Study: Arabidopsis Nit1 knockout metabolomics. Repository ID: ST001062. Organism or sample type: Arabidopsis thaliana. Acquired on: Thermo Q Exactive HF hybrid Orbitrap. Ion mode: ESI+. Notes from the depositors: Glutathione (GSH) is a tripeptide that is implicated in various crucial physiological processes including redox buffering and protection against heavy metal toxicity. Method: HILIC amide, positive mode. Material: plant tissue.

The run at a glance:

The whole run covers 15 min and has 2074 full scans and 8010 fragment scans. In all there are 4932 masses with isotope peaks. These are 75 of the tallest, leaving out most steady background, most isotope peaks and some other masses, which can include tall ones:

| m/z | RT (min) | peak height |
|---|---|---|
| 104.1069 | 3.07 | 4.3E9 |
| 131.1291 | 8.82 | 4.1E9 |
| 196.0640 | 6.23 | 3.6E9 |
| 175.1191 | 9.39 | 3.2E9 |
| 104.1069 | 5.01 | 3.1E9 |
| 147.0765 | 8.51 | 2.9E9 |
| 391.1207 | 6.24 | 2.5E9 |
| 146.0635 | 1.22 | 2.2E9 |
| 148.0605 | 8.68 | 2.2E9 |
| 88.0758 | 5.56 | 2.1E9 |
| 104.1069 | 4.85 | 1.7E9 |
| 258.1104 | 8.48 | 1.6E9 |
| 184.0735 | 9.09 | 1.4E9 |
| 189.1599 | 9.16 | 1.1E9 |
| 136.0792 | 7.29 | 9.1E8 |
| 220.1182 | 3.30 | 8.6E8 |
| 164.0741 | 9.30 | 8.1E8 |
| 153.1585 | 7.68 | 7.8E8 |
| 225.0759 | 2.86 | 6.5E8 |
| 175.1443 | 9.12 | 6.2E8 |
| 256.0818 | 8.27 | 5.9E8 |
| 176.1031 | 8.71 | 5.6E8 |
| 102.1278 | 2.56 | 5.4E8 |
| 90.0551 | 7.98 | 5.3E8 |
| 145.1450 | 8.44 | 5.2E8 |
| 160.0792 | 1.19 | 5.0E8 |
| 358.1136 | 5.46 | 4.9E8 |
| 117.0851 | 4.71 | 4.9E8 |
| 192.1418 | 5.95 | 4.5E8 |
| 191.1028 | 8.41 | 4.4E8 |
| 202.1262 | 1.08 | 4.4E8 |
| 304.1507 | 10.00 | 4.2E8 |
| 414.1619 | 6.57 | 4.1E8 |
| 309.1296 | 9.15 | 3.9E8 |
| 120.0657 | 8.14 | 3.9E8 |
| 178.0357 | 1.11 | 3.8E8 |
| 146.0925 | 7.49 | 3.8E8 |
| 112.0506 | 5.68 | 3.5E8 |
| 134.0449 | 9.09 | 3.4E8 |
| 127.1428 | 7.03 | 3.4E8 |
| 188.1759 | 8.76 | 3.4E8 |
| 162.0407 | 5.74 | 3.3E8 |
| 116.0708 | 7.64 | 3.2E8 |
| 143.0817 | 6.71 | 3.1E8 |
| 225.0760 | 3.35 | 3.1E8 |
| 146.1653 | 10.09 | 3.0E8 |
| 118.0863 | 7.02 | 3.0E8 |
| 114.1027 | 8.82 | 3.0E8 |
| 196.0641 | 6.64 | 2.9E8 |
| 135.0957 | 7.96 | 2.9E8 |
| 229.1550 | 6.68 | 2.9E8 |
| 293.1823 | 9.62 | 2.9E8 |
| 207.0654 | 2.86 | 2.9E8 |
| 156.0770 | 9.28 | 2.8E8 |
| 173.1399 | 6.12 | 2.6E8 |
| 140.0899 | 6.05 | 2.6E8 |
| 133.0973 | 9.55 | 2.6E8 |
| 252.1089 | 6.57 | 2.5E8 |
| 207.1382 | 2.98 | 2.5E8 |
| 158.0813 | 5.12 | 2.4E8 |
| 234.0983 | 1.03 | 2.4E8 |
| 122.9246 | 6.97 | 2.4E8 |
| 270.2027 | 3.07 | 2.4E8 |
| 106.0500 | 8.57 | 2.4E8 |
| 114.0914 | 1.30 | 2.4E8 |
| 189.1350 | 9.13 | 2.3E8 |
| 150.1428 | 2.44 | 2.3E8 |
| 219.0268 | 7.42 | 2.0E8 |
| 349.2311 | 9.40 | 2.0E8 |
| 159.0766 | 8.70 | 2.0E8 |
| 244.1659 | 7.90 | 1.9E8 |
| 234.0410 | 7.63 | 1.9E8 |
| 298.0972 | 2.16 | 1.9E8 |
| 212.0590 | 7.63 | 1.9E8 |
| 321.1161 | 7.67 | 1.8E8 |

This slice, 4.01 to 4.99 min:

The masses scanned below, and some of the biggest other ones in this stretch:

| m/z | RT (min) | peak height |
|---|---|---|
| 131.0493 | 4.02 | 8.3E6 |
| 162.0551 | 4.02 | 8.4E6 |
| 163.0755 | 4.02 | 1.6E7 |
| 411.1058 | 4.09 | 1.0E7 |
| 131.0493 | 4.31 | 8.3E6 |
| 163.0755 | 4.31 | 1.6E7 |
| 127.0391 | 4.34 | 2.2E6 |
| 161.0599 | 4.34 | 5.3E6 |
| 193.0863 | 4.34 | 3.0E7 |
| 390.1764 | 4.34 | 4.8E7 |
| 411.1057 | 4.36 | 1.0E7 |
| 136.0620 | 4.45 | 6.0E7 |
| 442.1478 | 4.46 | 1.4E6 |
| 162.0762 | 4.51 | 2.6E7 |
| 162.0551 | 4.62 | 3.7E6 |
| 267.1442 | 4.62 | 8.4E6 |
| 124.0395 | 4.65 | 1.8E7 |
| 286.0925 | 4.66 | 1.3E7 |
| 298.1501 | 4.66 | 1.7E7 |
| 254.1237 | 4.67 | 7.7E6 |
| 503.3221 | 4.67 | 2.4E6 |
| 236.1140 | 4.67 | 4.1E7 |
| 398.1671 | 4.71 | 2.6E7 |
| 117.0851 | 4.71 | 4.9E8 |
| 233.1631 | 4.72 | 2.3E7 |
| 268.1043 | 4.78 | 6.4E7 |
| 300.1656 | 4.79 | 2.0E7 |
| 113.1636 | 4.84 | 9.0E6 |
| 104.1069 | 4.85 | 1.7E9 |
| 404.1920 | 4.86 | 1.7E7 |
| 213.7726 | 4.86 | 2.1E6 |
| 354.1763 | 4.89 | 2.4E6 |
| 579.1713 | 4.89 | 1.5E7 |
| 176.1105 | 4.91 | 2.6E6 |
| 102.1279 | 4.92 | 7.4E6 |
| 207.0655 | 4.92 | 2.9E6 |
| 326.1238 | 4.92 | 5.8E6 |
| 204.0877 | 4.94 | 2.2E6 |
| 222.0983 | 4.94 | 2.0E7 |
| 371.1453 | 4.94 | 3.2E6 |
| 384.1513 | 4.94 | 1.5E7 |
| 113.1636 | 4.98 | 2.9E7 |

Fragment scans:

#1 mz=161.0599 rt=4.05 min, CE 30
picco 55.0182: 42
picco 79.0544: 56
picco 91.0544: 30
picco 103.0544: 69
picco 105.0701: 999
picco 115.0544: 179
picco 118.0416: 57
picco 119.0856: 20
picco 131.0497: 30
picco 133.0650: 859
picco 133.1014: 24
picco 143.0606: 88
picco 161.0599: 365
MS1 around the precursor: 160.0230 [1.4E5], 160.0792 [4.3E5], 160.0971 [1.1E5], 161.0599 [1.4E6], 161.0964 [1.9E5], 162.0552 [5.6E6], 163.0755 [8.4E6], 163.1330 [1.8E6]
The ion is C10H9O2+.
Assigned peaks:
55.0182 C3H3O+ loss of C7H6O
79.0544 C6H7+ loss of C4H2O2
103.0544 C8H7+ loss of C2H2O2
105.0701 C8H9+ loss of C2O2
115.0544 C9H7+ loss of CH2O2
133.0650 C9H9O+ loss of CO
161.0599 precursor

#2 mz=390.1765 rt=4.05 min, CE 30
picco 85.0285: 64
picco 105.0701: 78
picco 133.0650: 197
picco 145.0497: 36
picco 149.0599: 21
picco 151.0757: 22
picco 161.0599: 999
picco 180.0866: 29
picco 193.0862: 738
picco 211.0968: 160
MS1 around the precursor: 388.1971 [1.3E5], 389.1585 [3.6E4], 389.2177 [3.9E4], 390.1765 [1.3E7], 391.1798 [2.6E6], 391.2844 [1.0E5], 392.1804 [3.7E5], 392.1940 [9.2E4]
Syringin, C17H24O9, [M+NH4]+, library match (level 2). SMILES COc1cc(C=CCO)cc(OC)c1OC1OC(CO)C(O)C(O)C1O Regioisomers cannot be ruled out by MS2. (Organic oxygen compounds > Organooxygen compounds).
Assigned peaks:
85.0285 C4H5O2+
105.0701 C8H9+
133.0650 C9H9O+
145.0497 C6H9O4+
149.0599 C9H9O2+
151.0757 C9H11O2+
161.0599 C10H9O2+
193.0862 C11H13O3+ loss of C6H15NO6
211.0968 C11H15O4+ loss of C6H13NO5

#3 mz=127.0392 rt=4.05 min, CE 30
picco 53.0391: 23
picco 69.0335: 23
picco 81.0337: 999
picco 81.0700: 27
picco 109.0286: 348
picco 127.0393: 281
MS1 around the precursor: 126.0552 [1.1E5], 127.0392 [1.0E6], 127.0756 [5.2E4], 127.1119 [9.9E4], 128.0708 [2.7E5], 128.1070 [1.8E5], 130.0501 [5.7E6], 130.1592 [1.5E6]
The ion is C6H7O3+.
Assigned peaks:
81.0337 C5H5O+ loss of CH2O2
109.0286 C6H5O2+ loss of H2O
127.0393 precursor

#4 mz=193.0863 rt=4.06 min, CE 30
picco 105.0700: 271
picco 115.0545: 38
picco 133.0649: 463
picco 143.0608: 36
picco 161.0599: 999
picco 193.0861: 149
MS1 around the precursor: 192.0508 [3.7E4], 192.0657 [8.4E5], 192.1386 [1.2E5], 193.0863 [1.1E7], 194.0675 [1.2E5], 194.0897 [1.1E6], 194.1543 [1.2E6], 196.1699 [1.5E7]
Elutes with scan 2, which has this ion among its fragments, so it may be a piece broken off in the ion source. Without that clue: The ion is C11H13O3+. Likely class: Phenols.
Assigned peaks:
105.0700 C8H9+ loss of C3H4O3
133.0649 C9H9O+ loss of C2H4O2
161.0599 C10H9O2+ loss of CH4O
193.0861 precursor

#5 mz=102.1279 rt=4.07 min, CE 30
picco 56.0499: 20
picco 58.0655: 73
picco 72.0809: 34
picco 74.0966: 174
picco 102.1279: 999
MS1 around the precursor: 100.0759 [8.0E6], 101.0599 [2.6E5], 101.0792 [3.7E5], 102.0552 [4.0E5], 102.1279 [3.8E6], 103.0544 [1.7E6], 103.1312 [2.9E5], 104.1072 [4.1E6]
Likely formula C6H15N ([M+H]+, ion C6H16N+). Likely class: Organonitrogen compounds.
Assigned peaks:
58.0655 C3H8N+ loss of C3H8
72.0809 C4H10N+ loss of C2H6
74.0966 C4H12N+ loss of C2H4
102.1279 precursor
Chance of each structure for C6H15N [M+H]+:
Triethylamine, CCN(CC)CC, p=45%
not listed, p=55%

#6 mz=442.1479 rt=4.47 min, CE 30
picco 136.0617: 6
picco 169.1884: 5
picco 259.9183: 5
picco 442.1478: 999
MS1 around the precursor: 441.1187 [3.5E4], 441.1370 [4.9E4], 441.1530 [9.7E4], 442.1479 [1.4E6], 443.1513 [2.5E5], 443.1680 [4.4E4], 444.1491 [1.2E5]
The ion is C18H29KNO9+. This ion alone may not settle the call.

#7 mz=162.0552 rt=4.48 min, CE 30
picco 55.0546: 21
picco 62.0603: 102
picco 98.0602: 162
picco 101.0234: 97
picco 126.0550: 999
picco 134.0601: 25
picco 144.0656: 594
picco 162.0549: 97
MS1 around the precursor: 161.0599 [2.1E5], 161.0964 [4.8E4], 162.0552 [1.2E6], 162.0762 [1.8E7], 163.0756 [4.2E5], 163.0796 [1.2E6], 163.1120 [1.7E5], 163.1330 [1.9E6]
The ion is C9H8NO2+. The spectrum may be mixed.

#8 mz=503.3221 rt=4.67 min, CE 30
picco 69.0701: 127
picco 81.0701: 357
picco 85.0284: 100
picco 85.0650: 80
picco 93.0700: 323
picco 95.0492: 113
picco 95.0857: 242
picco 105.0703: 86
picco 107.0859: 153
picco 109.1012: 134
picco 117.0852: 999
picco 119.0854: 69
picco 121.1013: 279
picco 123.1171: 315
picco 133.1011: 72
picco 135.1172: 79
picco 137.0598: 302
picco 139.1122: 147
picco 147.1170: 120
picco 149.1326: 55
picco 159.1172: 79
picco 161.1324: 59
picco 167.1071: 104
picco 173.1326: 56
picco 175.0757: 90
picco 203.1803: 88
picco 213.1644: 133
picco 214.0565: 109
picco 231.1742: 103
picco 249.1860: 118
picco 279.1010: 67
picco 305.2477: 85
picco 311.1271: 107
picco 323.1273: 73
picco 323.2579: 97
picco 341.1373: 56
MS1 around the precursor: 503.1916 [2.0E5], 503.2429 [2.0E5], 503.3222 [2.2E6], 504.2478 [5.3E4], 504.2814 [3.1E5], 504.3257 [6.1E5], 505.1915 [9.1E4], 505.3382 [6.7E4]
The ion is C26H47O9+. A better scan would help confirm this.
Assigned peaks:
69.0701 C5H9+
81.0701 C6H9+
85.0284 C4H5O2+
85.0650 C5H9O+
93.0700 C7H9+
95.0492 C6H7O+
95.0857 C7H11+
105.0703 C8H9+
107.0859 C8H11+
109.1012 C8H13+
119.0854 C9H11+
121.1013 C9H13+
123.1171 C9H15+
133.1011 C10H13+
135.1172 C10H15+
137.0598 C8H9O2+
139.1122 C9H15O+
147.1170 C11H15+
149.1326 C11H17+
159.1172 C12H15+
161.1324 C12H17+
167.1071 C10H15O2+
173.1326 C13H17+
175.0757 C11H11O2+
203.1803 C15H23+
213.1644 C16H21+
231.1742 C16H23O+
249.1860 C16H25O2+
305.2477 C20H33O2+ loss of C6H14O7
323.2579 C20H35O3+ loss of C6H12O6

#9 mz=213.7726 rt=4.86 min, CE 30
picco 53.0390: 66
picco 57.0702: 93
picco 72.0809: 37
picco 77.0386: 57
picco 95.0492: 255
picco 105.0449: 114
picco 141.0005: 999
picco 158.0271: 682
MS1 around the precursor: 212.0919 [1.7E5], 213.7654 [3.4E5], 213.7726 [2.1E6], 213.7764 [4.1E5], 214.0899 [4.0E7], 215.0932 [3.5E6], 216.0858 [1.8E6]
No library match. No confident formula. The spectrum may be mixed.

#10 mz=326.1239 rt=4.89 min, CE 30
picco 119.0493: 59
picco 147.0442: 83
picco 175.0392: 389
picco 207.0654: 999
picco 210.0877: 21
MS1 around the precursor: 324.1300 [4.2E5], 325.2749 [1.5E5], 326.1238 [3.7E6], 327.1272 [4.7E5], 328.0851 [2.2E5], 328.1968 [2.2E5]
The ion is C15H20NO7+.
Assigned peaks:
119.0493 C8H7O+
147.0442 C9H7O2+ loss of C6H13NO5
175.0392 C10H7O3+ loss of C5H13NO4
207.0654 C11H11O4+ loss of C4H9NO3

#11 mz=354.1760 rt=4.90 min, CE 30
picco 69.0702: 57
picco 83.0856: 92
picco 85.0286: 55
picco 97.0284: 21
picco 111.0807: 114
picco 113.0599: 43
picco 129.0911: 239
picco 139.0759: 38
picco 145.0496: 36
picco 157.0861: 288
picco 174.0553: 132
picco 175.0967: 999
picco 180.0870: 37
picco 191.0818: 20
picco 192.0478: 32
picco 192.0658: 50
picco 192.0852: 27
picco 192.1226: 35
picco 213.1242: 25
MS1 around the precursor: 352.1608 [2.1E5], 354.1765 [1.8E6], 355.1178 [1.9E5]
Likely formula C14H24O9 ([M+NH4]+, ion C14H28NO9+).
Assigned peaks:
69.0702 C5H9+
83.0856 C6H11+
85.0286 C4H5O2+
111.0807 C7H11O+
113.0599 C6H9O2+
129.0911 C7H13O2+
157.0861 C8H13O3+ loss of C6H15NO6
174.0553 C10H8NO2+
175.0967 C8H15O4+ loss of C6H13NO5
192.0658 C10H10NO3+

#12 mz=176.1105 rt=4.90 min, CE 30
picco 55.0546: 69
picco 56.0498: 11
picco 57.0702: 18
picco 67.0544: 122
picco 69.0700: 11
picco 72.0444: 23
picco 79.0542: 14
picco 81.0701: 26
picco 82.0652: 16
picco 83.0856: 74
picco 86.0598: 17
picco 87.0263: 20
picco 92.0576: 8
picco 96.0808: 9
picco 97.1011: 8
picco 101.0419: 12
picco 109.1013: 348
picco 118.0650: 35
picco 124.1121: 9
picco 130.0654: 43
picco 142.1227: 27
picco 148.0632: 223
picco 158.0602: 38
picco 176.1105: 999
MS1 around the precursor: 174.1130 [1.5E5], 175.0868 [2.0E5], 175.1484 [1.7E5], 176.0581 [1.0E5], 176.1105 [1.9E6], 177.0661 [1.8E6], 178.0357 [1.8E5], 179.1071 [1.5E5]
The ion is C8H18NOS+.
Assigned peaks:
55.0546 C4H7+ loss of C4H11NOS
57.0702 C4H9+ loss of C4H9NOS
67.0544 C5H7+
72.0444 C3H6NO+ loss of C5H12S
81.0701 C6H9+
82.0652 C5H8N+
83.0856 C6H11+ loss of C2H7NOS
86.0598 C4H8NO+ loss of C4H10S
87.0263 C4H7S+ loss of C4H11NO
109.1013 C8H13+
142.1227 C8H16NO+ loss of H2S
176.1105 precursor

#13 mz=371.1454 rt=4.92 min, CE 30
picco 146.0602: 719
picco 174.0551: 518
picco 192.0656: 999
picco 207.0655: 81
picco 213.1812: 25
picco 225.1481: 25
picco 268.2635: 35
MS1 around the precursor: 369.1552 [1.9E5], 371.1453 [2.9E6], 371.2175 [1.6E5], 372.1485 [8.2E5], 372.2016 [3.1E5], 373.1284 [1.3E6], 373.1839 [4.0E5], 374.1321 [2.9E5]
Likely formula C16H19NO8 ([M+NH4]+, ion C16H23N2O8+).
Assigned peaks:
146.0602 C9H8NO+
174.0551 C10H8NO2+ loss of C6H15NO6
192.0656 C10H10NO3+ loss of C6H13NO5
207.0655 C11H11O4+ loss of C5H12N2O4
Chance of each structure for C16H19NO8 [M+NH4]+:
2-oxindole-3-acetyl-glucose, O=C(CC1C(=O)Nc2ccccc21)OC1OC(CO)C(O)C(O)C1O, p=35%
O=C(O)Cc1cn(OC2OC(CO)C(O)C(O)C2O)c2ccccc12, p=3%
O=C(O)CC1C(=O)N(C2OC(CO)C(O)C(O)C2O)c2ccccc21, p=3%
not listed, p=59%

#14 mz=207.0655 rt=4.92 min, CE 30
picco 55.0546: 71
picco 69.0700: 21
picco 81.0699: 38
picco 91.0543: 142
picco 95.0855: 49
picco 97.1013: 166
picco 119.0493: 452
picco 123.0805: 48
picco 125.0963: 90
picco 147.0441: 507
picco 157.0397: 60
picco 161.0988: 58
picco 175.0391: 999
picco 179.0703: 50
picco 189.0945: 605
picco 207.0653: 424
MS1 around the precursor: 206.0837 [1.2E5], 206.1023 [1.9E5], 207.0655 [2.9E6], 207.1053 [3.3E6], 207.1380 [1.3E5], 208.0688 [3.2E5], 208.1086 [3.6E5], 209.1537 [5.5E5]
[M+H-H2O]+ of C11H12O5: Sinapic acid, COc1cc(C=CC(=O)O)cc(OC)c1O, or an isomer much like it. Likely class: Cinnamic acids and derivatives.
Assigned peaks:
55.0546 C4H7+ loss of C7H4O4
91.0543 C7H7+ loss of C4H4O4
119.0493 C8H7O+ loss of C3H4O3
123.0805 C8H11O+ loss of C3O3
147.0441 C9H7O2+ loss of C2H4O2
175.0391 C10H7O3+ loss of CH4O
179.0703 C10H11O3+ loss of CO
207.0653 precursor
Chance of each structure for C11H12O5 [M+H-H2O]+:
Sinapic acid, COc1cc(C=CC(=O)O)cc(OC)c1O, p=21%
not listed, p=79%

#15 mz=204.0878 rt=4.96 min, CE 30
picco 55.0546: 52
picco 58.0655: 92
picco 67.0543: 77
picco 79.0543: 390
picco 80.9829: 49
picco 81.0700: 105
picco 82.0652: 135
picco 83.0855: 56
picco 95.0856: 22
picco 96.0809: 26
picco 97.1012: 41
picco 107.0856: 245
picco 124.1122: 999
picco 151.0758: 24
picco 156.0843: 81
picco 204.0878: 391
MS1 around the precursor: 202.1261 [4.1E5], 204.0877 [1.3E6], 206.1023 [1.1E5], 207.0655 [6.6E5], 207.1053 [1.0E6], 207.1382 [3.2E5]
Level 4: C9H17NS2 | [M+H]+.
Assigned peaks:
55.0546 C4H7+ loss of C5H11NS2
58.0655 C3H8N+ loss of C6H10S2
67.0543 C5H7+ loss of C4H11NS2
79.0543 C6H7+
80.9829 CH5S2+ loss of C8H13N
81.0700 C6H9+ loss of C3H9NS2
82.0652 C5H8N+ loss of C4H10S2
83.0855 C6H11+ loss of C3H7NS2
97.1012 C7H13+ loss of C2H5NS2
107.0856 C8H11+
124.1122 C8H14N+ loss of CH4S2
156.0843 C8H14NS+ loss of CH4S
204.0878 precursor

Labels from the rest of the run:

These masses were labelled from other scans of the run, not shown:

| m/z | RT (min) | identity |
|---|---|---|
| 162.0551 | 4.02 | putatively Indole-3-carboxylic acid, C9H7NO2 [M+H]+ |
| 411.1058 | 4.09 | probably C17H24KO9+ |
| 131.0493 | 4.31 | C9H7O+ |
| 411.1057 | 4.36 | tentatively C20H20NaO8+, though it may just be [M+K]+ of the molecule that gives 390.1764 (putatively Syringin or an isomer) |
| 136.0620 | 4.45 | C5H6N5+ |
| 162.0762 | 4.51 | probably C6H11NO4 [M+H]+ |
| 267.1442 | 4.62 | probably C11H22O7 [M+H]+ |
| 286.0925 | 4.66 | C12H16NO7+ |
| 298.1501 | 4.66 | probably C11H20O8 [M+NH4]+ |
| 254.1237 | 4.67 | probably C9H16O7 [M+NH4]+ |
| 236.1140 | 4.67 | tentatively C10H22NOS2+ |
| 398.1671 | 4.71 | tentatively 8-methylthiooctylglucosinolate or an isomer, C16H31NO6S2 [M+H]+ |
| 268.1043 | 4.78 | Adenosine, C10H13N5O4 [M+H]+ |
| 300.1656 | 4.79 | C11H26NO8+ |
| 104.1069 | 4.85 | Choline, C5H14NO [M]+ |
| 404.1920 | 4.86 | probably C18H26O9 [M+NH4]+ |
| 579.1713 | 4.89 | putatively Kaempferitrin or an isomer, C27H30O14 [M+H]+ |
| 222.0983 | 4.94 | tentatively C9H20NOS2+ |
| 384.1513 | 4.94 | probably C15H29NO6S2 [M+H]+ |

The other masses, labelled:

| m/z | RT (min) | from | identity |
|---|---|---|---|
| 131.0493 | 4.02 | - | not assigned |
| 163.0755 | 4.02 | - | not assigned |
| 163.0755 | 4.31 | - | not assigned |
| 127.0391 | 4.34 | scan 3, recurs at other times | C6H7O3+ (perhaps background, or a peak's tail) |
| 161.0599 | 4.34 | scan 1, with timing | C10H9O2+, probably an in-source fragment of the molecule that gives 390.1764 (putatively Syringin or an isomer) |
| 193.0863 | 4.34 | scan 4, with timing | C11H13O3+, probably an in-source fragment of the molecule that gives 390.1764 (putatively Syringin or an isomer) |
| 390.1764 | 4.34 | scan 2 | putatively Syringin or an isomer, C17H24O9 [M+NH4]+ |
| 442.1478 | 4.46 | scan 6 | probably C18H29KNO9+ |
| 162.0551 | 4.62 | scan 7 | probably C9H8NO2+ (the spectrum may be mixed) |
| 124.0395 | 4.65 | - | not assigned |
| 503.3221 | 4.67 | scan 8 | probably C26H47O9+ |
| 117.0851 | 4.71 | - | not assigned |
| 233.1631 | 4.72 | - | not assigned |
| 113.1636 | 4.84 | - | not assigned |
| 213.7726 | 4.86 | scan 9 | not assigned |
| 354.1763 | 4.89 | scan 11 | probably C14H24O9 [M+NH4]+ |
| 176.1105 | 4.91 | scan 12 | C8H18NOS+ |
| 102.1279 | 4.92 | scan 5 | probably C6H15N [M+H]+ |
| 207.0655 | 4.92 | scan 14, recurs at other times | Sinapic acid or an isomer, C11H12O5 [M+H-H2O]+ (perhaps background, or a peak's tail) |
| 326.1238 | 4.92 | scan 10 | C15H20NO7+ |
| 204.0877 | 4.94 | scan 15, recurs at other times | probably C9H17NS2 [M+H]+ (perhaps background, or a peak's tail) |
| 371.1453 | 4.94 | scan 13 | probably C16H19NO8 [M+NH4]+ |
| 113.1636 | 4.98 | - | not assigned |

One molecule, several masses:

- At 4.34 min, 3 masses probably come from one molecule, putatively Syringin or an isomer (C17H24O9): 390.1764 [M+NH4]+, 161.0599 fragment and 193.0863 fragment.